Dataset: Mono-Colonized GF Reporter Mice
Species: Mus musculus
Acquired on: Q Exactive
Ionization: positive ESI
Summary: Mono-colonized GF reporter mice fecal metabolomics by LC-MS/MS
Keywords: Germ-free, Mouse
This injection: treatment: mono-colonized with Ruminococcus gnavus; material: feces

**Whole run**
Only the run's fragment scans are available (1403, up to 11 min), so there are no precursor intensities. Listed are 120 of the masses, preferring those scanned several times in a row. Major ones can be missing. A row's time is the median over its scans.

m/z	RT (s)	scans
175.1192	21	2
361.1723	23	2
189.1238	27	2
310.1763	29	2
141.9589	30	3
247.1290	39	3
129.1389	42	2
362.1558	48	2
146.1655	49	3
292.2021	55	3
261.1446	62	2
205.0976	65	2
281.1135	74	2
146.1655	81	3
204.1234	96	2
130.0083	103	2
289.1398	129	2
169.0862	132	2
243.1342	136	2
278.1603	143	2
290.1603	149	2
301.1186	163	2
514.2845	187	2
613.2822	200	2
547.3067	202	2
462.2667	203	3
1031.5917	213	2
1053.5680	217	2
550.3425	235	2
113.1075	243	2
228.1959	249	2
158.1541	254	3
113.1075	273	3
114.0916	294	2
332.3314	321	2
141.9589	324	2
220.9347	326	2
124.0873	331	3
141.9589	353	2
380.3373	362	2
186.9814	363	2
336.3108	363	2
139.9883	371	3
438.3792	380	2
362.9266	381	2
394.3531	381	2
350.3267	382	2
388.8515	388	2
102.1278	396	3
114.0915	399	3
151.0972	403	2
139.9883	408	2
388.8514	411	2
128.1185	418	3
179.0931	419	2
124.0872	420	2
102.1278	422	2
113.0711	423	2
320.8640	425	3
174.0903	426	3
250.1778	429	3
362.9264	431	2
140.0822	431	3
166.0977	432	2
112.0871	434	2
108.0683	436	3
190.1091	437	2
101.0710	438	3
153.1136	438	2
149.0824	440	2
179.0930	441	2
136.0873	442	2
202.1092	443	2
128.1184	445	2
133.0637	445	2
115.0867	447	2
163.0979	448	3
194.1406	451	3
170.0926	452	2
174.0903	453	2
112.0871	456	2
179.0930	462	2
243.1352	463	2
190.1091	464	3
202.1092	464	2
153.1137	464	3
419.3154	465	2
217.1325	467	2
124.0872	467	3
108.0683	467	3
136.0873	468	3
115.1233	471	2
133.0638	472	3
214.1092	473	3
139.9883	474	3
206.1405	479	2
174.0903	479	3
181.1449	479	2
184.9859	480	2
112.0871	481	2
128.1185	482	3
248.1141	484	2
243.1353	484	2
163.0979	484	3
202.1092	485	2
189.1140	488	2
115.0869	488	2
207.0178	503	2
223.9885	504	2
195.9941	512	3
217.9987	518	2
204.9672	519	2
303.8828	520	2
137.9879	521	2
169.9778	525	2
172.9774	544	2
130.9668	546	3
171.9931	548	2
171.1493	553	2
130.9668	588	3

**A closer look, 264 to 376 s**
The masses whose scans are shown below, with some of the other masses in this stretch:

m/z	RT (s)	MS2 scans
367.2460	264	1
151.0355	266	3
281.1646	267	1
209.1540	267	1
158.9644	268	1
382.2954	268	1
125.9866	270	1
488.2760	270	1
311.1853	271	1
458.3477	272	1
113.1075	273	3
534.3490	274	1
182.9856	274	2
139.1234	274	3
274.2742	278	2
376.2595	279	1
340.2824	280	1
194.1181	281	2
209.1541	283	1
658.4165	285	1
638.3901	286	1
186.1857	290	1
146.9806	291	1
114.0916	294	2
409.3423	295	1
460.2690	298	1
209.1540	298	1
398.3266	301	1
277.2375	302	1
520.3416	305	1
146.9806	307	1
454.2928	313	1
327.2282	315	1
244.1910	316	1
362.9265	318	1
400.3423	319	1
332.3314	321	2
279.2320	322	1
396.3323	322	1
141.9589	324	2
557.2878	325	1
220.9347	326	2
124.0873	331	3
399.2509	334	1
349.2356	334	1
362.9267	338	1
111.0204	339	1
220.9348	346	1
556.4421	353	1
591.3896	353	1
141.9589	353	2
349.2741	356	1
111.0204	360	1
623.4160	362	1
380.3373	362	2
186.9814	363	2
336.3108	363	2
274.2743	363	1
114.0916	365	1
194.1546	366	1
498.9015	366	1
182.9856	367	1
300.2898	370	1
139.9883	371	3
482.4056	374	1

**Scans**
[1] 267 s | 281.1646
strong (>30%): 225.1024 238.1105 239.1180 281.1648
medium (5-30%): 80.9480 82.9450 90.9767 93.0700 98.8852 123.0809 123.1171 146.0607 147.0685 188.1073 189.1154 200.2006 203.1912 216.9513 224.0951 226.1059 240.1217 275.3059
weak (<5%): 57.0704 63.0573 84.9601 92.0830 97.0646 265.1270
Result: Best ion formula, uncertain: C18H21N2O+. (p = 0.73).
Assigned peaks: 281.1648 C18H21N2O+ precursor; 239.1180 C15H15N2O+ (C3H6 lost); 238.1105 C15H14N2O+•; 225.1024 C14H13N2O+ (C4H8 lost); 189.1154 C12H15NO+•; 188.1073 C12H14NO+ (C6H7N lost); 147.0685 C9H9NO+•; 146.0607 C9H8NO+; 123.1171 C9H15+; 123.0809 C8H11O+; 97.0646 C6H9O+; 93.0700 C7H9+; 57.0704 C4H9+

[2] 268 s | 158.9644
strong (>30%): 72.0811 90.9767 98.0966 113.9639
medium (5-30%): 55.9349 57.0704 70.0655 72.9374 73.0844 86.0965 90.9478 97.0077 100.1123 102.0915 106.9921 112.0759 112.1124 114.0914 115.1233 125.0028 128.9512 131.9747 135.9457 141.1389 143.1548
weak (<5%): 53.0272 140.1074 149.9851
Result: Formula: undetermined. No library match.

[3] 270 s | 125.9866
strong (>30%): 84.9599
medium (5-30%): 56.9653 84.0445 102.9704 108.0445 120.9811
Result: Probably not a sample metabolite as such: calcium adduct ion, CaC3H4NO2+. (p = 0.65)

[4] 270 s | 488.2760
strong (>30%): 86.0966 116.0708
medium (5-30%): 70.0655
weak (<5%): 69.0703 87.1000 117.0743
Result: Best ion formula, uncertain: C26H38N3O6+. (p = 0.88). Class: Carboxylic acids and derivatives.
Assigned peaks: 116.0708 C5H10NO2+; 86.0966 C5H12N+; 70.0655 C4H8N+; 69.0703 C5H9+

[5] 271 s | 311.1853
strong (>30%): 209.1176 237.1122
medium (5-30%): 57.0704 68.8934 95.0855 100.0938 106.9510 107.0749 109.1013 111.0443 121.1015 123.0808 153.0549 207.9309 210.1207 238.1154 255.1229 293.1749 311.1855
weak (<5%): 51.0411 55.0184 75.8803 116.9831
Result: Ion C17H27O5+, likely [M+H]+ of C17H26O5; structure open. (p = 0.79).
Assigned peaks: 311.1855 C17H27O5+ precursor; 293.1749 C17H25O4+ (H2O lost); 255.1229 C13H19O5+ (C4H8 lost); 237.1122 C13H17O4+ (C4H10O lost); 209.1176 C12H17O3+; 153.0549 C8H9O3+; 123.0808 C8H11O+; 121.1015 C9H13+; 111.0443 C6H7O2+; 109.1013 C8H13+; 95.0855 C7H11+; 57.0704 C4H9+; 55.0184 C3H3O+

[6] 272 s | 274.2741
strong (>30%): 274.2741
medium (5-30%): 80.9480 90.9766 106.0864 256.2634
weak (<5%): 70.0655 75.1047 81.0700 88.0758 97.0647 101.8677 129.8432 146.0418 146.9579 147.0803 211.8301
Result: Best ion formula, uncertain: C16H36NO2+.

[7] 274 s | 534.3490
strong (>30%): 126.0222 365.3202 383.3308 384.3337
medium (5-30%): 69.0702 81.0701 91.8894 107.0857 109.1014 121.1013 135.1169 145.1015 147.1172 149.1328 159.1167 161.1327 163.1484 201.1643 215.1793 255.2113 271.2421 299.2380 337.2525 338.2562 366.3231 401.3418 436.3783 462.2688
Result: Low-mass fragments fit 163.1484 C12H19+, 161.1327 C12H17+, 159.1167 C12H15+, 149.1328 C11H17+, 147.1172 C11H15+, 145.1015 C11H13+, 135.1169 C10H15+, 121.1013 C9H13+, 109.1014 C8H13+, 107.0857 C8H11+, 81.0701 C6H9+, 69.0702 C5H9+. Formula: undetermined. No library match.

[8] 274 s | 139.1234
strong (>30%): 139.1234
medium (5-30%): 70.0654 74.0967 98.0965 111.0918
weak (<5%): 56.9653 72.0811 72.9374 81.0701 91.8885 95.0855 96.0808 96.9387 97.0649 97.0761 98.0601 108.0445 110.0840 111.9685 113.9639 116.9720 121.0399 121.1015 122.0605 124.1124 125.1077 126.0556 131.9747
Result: Best ion formula, uncertain: C8H15N2+. This spectrum alone may not be enough to confirm it. (p = 0.73).
Assigned peaks: 139.1234 C8H15N2+ precursor; 125.1077 C7H13N2+ (CH2 lost); 111.0918 C6H11N2+ (C2H4 lost); 98.0965 C6H12N+ (C2H3N lost); 97.0761 C5H9N2+ (C3H6 lost); 96.0808 C6H10N+ (C2H5N lost); 95.0855 C7H11+ (CH4N2 lost); 81.0701 C6H9+ (C2H6N2 lost); 74.0967 C4H12N+ (C4H3N lost); 72.0811 C4H10N+ (C4H5N lost); 70.0654 C4H8N+ (C4H7N lost)

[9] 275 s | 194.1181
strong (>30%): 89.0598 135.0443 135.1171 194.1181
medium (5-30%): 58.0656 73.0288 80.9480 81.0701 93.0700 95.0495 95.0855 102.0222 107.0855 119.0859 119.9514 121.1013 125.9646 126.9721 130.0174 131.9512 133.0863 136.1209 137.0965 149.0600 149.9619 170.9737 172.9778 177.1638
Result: Best ion formula, uncertain: C11H16NO2+. This scan alone may not settle the call. (p = 0.78).
Assigned peaks: 194.1181 C11H16NO2+ precursor; 149.0600 C9H9O2+ (C2H7N lost); 137.0965 C9H13O+ (C2H3NO lost); 135.1171 C10H15+ (CHNO2 lost); 135.0443 C8H7O2+ (C3H9N lost); 121.1013 C9H13+ (C2H3NO2 lost); 119.0859 C9H11+ (C2H5NO2 lost); 107.0855 C8H11+ (C3H5NO2 lost); 95.0855 C7H11+ (C4H5NO2 lost); 95.0495 C6H7O+ (C5H9NO lost); 93.0700 C7H9+; 81.0701 C6H9+; 73.0288 C3H5O2+; 58.0656 C3H8N+
Chance of each structure: (3-carboxyphenyl)methyl-trimethylazanium, C[N+](C)(C)Cc1cccc(C(=O)O)c1 as [M]+: 0.24; (4-carboxyphenyl)methyl-trimethylazanium, C[N+](C)(C)Cc1ccc(C(=O)O)cc1 as [M]+: 0.13; 1,3-Benzodioxolylbutanamine, CCC(N)Cc1ccc2c(c1)OCO2 as [M+H]+: 0.05; other: 0.58

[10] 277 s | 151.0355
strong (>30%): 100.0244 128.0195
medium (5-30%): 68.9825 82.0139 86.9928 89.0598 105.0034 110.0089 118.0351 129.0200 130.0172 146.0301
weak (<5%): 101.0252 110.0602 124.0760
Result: Probably not a sample metabolite as such: magnesium adduct ion, MgC5H7N2O2+. (p = 0.79)

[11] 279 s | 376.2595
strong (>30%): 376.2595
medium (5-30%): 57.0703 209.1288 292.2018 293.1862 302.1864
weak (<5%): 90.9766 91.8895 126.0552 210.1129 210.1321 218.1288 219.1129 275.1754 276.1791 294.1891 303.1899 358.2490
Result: [M+H]+ of C21H33N3O3, probably CC(C)(C)C(=O)Nc1cc(NC(=O)C(C)(C)C)cc(NC(=O)C(C)(C)C)c1. (p = 0.75).
Assigned peaks: 376.2595 C21H34N3O3+ precursor; 358.2490 C21H32N3O2+ (H2O lost); 302.1864 C17H24N3O2+ (C4H10O lost); 293.1862 C16H25N2O3+ (C5H9N lost); 292.2018 C16H26N3O2+ (C5H8O lost); 275.1754 C16H23N2O2+; 219.1129 C12H15N2O2+; 218.1288 C12H16N3O+; 210.1129 C11H16NO3+; 209.1288 C11H17N2O2+; 126.0552 C6H8NO2+; 57.0703 C4H9+
Chance of each structure for C21H33N3O3 [M+H]+: CC(C)(C)C(=O)Nc1cc(NC(=O)C(C)(C)C)cc(NC(=O)C(C)(C)C)c1: 0.75; other: 0.25

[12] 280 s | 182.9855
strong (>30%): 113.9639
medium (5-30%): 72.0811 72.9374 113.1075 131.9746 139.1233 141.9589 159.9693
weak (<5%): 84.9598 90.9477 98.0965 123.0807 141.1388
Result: Likely inorganic or metal-containing ion. (p = 0.80)

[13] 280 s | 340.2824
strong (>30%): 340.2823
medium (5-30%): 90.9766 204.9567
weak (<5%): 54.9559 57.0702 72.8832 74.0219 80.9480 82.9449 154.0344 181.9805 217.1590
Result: The ion is C18H39NNaO3+. Another ion of the same compound would help confirm this.

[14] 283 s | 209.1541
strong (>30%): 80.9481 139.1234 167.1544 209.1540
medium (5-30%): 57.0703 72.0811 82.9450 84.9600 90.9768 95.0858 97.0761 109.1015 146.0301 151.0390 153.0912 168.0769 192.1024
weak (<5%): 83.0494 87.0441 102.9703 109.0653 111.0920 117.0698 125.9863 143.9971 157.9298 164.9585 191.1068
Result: The ion is C13H21O2+. This scan alone may not settle the call. Much of the strong signal is not assigned to this ion.

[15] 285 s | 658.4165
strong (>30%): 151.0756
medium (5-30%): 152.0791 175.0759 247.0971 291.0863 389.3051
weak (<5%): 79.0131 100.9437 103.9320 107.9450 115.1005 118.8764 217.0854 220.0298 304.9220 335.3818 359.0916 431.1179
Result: Formula candidates: C34H60NO11+ 0.55. Under C34H60NO11+: peaks explained: 389.3051 C25H41O3+, 291.0863 C15H15O6+, 247.0971 C14H15O4+, 217.0854 C13H13O3+, 175.0759 C11H11O2+, 151.0756 C9H11O2+. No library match.

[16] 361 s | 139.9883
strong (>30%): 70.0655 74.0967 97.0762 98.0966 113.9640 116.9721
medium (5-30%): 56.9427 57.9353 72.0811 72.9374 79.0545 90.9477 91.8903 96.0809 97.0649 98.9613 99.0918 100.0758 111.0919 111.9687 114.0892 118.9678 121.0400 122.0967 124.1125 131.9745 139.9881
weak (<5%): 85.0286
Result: Likely inorganic or metal-containing ion. This scan alone may not settle the call. (p = 0.78)

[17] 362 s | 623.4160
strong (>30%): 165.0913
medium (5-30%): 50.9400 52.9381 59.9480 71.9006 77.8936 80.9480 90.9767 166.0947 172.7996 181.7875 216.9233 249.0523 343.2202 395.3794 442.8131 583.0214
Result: Best ion formula, uncertain: C35H59O9+. (p = 0.54).
Assigned peaks: 165.0913 C10H13O2+

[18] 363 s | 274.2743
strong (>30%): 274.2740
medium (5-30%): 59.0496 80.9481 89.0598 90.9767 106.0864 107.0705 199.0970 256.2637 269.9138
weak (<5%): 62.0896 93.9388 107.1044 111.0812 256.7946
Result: Best ion formula, uncertain: C16H36NO2+.

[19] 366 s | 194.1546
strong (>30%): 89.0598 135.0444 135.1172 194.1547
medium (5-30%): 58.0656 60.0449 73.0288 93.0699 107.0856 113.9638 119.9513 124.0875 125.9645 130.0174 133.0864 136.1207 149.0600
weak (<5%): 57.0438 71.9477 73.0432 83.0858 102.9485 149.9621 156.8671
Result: Best ion formula, uncertain: C12H20NO+. This spectrum alone may not be enough to confirm it.

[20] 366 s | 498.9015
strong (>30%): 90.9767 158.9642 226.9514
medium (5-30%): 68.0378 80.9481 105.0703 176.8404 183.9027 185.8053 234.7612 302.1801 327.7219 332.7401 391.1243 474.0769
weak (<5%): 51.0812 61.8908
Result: Likely salt cluster ion. (p = 0.96)

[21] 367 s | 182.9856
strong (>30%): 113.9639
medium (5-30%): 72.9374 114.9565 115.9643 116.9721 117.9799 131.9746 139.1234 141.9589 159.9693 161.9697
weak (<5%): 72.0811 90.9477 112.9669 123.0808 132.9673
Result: Likely inorganic or metal-containing ion. (p = 0.80)

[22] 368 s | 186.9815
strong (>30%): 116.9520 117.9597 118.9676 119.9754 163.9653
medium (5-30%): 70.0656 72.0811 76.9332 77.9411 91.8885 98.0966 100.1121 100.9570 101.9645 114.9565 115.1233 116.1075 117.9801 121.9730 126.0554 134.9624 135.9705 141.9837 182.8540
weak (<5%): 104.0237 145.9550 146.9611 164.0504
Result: Likely inorganic or metal-containing ion. (p = 0.80)

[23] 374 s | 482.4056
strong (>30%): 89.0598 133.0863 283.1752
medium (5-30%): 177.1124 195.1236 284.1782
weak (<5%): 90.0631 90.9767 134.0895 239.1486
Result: Ion C25H56NO7+, likely [M+NH4]+ of C25H52O7; structure open. (p = 0.88).
Assigned peaks: 283.1752 C12H27O7+; 195.1236 C8H19O5+
Chance of each structure for C25H52O7 [M+NH4]+: CCCCCCCCCCCCCOCCOCCOCCOCCOCCOCCO: 0.27; CCCCCCCCCCCC(C)OCCOCCOCCOCCOCCOCCO (in silico): 0.08; other: 0.65

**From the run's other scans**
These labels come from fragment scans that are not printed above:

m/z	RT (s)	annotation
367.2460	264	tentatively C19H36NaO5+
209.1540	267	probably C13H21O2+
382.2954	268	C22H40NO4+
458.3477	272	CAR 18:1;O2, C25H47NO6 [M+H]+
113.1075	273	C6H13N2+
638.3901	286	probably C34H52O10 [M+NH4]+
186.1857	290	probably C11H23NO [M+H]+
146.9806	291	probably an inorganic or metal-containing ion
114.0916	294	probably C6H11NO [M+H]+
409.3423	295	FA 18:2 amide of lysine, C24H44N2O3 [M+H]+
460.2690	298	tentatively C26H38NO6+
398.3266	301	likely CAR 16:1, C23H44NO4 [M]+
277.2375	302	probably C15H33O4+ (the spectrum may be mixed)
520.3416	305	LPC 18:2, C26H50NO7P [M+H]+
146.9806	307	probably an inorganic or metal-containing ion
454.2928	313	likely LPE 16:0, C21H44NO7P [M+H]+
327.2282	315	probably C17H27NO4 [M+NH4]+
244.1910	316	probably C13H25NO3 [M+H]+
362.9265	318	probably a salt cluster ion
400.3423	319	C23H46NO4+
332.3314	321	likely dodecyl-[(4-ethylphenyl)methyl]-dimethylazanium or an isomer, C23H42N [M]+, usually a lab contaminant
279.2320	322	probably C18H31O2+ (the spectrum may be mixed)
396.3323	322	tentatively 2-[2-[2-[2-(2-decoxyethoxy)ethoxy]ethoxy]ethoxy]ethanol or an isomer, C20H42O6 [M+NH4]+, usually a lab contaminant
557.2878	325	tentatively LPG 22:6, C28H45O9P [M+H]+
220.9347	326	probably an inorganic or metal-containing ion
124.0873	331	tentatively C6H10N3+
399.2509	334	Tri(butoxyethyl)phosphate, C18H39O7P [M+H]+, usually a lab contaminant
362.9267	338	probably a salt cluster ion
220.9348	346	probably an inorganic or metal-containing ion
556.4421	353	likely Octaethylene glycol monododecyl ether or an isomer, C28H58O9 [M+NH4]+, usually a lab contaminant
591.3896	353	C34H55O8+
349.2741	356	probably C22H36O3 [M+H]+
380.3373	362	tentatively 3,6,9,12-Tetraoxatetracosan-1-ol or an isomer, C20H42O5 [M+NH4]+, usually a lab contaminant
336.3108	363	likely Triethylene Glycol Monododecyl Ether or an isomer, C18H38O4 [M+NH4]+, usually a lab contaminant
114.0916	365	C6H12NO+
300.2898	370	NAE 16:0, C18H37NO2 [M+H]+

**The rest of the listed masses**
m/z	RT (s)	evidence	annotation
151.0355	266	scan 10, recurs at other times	probably a magnesium adduct ion (perhaps background, or a peak's tail)
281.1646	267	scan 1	tentatively C18H21N2O+
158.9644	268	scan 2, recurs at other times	unlabelled (perhaps background, or a peak's tail)
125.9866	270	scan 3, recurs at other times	probably a calcium adduct ion (perhaps background, or a peak's tail)
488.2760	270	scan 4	tentatively C26H38N3O6+
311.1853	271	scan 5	probably C17H26O5 [M+H]+
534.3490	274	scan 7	unlabelled
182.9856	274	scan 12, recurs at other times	probably an inorganic or metal-containing ion (perhaps background, or a peak's tail)
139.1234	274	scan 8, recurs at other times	tentatively C8H15N2+ (perhaps background, or a peak's tail)
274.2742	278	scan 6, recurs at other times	tentatively C16H36NO2+ (perhaps background, or a peak's tail)
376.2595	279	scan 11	likely CC(C)(C)C(=O)Nc1cc(NC(=O)C(C)(C)C)cc(NC(=O)C(C)(C)C)c1, C21H33N3O3 [M+H]+, usually a lab contaminant
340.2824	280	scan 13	probably C18H39NNaO3+
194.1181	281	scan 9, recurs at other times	tentatively C11H16NO2+ (perhaps background, or a peak's tail)
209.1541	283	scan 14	probably C13H21O2+ (the spectrum may be mixed)
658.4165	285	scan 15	unlabelled
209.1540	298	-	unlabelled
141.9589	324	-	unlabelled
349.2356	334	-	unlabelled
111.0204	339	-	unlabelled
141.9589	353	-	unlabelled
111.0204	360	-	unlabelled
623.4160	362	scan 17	tentatively C35H59O9+
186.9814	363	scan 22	probably an inorganic or metal-containing ion
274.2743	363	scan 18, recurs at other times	tentatively C16H36NO2+ (perhaps background, or a peak's tail)
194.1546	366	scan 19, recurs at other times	tentatively C12H20NO+ (perhaps background, or a peak's tail)
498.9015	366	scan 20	probably a salt cluster ion
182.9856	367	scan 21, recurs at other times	probably an inorganic or metal-containing ion (perhaps background, or a peak's tail)
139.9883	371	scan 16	probably an inorganic or metal-containing ion
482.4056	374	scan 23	probably C25H52O7 [M+NH4]+, in a PEG-type series, so probably a contaminant